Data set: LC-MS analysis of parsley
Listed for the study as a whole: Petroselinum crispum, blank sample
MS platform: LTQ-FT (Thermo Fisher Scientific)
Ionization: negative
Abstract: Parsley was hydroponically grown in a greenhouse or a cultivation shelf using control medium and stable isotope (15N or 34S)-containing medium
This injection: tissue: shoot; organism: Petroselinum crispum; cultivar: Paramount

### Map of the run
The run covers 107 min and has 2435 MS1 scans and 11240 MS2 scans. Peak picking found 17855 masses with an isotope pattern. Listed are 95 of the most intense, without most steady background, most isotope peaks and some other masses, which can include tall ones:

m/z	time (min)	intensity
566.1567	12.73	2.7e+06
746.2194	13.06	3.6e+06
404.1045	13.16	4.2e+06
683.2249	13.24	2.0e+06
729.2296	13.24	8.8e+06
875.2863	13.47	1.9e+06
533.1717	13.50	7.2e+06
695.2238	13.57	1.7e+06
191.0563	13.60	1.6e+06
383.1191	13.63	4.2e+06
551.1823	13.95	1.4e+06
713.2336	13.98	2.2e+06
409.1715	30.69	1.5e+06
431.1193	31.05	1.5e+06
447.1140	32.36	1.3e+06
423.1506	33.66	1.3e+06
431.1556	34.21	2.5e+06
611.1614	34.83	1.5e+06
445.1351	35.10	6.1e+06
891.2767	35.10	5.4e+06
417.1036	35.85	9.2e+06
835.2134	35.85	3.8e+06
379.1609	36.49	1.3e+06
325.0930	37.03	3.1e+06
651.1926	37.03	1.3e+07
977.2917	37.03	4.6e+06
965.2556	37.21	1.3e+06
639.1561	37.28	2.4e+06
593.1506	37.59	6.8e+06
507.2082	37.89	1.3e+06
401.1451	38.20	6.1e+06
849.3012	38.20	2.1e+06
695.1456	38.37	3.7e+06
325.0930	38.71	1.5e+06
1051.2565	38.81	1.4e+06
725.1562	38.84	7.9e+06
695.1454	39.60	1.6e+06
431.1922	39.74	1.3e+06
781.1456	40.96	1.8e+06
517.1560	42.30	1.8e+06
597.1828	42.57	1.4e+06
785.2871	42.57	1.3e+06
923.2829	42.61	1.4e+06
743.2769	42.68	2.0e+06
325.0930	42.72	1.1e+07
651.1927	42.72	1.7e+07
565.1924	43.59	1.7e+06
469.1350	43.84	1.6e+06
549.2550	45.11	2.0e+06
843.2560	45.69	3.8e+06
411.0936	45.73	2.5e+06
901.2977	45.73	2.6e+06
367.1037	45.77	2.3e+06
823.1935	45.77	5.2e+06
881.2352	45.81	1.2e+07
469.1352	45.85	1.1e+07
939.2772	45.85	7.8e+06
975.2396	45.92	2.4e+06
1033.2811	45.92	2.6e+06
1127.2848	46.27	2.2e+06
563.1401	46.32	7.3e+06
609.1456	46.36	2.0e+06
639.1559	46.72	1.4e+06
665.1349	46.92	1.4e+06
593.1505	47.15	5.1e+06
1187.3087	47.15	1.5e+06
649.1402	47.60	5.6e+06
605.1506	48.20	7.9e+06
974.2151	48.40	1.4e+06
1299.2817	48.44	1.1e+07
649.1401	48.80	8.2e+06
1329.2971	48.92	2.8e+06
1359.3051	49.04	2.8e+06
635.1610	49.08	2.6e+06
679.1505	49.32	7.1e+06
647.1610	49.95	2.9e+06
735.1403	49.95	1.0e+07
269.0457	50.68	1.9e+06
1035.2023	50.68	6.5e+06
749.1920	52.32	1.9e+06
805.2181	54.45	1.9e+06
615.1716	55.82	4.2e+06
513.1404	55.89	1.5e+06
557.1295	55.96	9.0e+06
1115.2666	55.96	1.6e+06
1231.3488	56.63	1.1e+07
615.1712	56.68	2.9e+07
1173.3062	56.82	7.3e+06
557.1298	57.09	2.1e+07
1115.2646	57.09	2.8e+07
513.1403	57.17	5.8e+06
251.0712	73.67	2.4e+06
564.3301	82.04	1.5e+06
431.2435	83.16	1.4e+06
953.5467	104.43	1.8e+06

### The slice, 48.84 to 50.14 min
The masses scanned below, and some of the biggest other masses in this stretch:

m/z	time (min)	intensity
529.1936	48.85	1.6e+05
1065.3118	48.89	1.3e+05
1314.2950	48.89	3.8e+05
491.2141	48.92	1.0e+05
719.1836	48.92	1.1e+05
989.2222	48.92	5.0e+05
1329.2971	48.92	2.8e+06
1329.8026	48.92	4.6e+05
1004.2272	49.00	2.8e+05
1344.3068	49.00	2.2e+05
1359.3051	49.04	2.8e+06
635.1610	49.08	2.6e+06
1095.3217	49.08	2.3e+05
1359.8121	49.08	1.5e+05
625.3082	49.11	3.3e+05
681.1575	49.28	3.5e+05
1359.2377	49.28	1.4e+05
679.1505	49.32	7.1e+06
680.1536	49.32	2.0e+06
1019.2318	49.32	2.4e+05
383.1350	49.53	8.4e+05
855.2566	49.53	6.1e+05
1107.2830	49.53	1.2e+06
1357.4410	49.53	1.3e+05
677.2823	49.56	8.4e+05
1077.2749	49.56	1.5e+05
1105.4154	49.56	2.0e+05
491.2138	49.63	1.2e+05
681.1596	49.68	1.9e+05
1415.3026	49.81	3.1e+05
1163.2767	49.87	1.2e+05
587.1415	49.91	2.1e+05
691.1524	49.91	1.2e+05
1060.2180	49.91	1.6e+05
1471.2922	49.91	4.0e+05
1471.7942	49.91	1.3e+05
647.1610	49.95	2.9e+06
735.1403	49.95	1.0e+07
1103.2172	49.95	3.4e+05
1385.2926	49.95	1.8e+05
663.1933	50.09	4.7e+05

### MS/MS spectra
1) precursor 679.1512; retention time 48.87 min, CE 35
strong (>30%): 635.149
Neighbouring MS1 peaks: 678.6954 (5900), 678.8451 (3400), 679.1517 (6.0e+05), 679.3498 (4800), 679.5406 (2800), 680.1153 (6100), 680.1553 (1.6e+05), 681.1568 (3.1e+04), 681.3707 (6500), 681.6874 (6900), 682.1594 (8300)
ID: Best ion formula, uncertain: C30H31O18-. A better scan would help confirm this. Some main peaks are unassigned, so the spectrum may be mixed.

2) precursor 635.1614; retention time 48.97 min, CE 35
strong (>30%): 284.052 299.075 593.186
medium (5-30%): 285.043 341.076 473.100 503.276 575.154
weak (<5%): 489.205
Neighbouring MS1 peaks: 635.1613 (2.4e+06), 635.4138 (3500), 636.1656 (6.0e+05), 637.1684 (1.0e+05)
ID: Best ion formula, uncertain: C29H31O16-. A better scan would help confirm this.

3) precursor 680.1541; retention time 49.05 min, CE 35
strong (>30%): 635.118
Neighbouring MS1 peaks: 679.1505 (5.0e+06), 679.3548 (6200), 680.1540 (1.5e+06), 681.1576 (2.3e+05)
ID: Best ion formula, uncertain: C30H31O18-. The selected precursor is its M+1 isotope peak.

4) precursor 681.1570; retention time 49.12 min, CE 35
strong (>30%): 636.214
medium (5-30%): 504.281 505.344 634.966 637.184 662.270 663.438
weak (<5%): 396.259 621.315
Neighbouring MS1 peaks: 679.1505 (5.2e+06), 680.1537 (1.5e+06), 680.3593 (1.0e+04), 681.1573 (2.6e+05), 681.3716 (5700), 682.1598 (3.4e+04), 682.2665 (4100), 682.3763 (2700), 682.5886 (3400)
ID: Best ion formula, uncertain: C30H31O18-. The selected precursor is its M+2 isotope peak.

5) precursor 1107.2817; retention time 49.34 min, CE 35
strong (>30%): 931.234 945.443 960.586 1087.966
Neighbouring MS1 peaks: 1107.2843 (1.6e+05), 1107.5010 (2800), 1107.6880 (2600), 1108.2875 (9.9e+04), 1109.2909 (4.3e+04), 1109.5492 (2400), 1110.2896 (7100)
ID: Best ion formula, uncertain: C49H55O29-. Some main peaks are unassigned, so the spectrum may be mixed.

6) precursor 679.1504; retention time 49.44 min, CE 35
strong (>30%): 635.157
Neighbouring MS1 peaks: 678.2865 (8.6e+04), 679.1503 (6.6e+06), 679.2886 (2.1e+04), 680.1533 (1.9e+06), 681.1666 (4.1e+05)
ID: Best ion formula, uncertain: C30H31O18-. A better scan would help confirm this.

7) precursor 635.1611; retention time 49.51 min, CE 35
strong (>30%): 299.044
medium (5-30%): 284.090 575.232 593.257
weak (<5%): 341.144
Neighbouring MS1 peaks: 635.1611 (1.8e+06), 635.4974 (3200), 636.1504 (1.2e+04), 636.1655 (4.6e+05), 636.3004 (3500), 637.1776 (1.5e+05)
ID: Ion formula C29H31O16-; adduct and structure open. A better scan would help confirm this.

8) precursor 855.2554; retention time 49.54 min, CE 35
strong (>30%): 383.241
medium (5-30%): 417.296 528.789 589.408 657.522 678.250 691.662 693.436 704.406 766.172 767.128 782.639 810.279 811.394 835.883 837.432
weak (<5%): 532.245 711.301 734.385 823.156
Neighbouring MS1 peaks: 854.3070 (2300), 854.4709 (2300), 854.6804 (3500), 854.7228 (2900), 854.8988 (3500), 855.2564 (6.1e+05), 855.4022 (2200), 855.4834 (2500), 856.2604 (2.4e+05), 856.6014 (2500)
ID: Best ion formula, uncertain: C38H47O22-. A better scan would help confirm this.

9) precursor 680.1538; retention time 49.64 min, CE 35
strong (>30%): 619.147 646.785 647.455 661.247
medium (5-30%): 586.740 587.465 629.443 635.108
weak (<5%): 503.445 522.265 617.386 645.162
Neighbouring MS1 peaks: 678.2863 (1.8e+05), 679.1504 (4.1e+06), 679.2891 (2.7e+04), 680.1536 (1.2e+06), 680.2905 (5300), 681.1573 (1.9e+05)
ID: Best ion formula, uncertain: C30H31O18-. The selected precursor is its M+1 isotope peak.

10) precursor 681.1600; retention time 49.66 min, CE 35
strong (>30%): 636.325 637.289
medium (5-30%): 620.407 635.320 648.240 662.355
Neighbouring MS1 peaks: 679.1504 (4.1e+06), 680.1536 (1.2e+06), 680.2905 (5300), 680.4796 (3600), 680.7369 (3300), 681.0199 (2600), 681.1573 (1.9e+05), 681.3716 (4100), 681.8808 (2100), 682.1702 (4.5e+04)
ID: Best ion formula, uncertain: C30H31O18-. The selected precursor is its M+2 isotope peak.

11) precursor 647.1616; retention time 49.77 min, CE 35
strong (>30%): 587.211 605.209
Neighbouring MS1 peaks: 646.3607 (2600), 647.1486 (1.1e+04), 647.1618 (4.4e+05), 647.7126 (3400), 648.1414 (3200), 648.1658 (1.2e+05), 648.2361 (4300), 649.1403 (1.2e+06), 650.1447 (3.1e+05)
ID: Ion formula C30H31O16-; adduct and structure open. A better scan would help confirm this. Some main peaks are unassigned, so the spectrum may be mixed.

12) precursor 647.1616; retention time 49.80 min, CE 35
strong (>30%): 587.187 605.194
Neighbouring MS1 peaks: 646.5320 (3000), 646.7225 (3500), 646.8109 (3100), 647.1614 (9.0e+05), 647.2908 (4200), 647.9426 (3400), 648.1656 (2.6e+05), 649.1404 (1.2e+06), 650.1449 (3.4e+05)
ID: Ion formula C30H31O16-; adduct and structure open. A better scan would help confirm this. Some main peaks are unassigned, so the spectrum may be mixed.

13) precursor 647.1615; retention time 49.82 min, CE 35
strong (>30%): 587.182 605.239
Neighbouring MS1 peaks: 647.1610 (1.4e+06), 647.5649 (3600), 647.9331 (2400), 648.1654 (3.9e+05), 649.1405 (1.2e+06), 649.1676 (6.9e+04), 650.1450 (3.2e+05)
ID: Ion formula C30H31O16-; adduct and structure open. A better scan would help confirm this.

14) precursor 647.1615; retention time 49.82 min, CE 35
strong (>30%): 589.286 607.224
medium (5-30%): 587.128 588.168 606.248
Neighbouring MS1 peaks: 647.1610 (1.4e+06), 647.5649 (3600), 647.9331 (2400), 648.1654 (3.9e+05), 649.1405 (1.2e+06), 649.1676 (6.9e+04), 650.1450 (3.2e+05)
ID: Ion formula C30H31O16-; adduct and structure open. A better scan would help confirm this. Some main peaks are unassigned, so the spectrum may be mixed.

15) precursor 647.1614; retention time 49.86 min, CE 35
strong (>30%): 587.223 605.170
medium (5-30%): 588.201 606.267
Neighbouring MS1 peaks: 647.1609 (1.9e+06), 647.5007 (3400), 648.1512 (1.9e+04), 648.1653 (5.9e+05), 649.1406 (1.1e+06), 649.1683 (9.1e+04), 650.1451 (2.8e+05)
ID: Ion formula C30H31O16-; adduct and structure open. A better scan would help confirm this. Some main peaks are unassigned, so the spectrum may be mixed.

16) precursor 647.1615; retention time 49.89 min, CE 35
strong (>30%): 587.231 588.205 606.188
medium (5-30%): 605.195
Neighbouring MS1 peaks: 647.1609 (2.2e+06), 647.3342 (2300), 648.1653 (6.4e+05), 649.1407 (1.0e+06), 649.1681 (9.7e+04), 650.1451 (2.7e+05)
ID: Ion formula C30H31O16-; adduct and structure open. A better scan would help confirm this. Some main peaks are unassigned, so the spectrum may be mixed.

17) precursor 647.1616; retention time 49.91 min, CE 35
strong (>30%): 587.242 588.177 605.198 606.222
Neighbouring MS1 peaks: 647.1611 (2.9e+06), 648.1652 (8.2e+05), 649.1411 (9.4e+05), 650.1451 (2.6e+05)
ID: Ion formula C30H31O16-; adduct and structure open. A better scan would help confirm this. Some main peaks are unassigned, so the spectrum may be mixed.

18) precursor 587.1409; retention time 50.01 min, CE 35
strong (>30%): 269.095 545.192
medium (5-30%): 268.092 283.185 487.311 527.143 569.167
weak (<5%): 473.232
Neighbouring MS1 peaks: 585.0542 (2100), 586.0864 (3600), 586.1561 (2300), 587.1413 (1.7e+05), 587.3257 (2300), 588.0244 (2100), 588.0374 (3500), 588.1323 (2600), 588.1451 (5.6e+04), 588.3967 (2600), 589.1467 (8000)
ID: Best ion formula, uncertain: C28H27O14-. This ion alone may not settle the call.

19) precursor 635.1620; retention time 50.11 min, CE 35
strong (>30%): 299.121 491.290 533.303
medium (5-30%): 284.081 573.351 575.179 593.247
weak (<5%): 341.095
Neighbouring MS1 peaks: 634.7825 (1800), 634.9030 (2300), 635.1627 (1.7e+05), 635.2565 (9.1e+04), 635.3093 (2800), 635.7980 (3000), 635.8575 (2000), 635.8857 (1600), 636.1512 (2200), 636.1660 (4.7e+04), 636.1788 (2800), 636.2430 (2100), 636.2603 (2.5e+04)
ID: Best ion formula, uncertain: C29H31O16-. A better scan would help confirm this. Some main peaks are unassigned, so the spectrum may be mixed.

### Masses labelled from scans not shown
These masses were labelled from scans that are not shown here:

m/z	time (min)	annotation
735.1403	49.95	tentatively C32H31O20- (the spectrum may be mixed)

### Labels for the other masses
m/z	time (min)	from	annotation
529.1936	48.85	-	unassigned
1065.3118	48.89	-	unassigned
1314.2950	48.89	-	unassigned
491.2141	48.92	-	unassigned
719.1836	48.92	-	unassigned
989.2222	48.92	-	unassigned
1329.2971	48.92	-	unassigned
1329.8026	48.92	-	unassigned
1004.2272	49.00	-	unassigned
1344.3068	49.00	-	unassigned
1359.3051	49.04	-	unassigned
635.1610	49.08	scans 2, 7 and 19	tentatively C29H31O16-
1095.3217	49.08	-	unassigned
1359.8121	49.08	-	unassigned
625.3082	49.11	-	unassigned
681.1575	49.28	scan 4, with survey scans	probably an isotope peak of 679.1505
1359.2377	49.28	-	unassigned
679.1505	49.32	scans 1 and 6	tentatively C30H31O18- (the spectrum may be mixed)
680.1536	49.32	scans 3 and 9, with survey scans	probably an isotope peak of 679.1505
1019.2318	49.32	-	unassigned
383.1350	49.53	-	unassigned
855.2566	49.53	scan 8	tentatively C38H47O22-
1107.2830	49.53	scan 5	tentatively C49H55O29- (the spectrum may be mixed)
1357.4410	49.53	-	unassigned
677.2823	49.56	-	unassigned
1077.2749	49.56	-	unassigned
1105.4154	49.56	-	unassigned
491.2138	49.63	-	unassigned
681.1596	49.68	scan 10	perhaps an isotope peak of C30H31O18-
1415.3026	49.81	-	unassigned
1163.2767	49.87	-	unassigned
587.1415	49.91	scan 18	tentatively C28H27O14-
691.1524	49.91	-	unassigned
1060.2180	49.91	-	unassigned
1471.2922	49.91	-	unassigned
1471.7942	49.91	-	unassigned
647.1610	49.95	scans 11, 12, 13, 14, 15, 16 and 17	probably C30H31O16- (the spectrum may be mixed)
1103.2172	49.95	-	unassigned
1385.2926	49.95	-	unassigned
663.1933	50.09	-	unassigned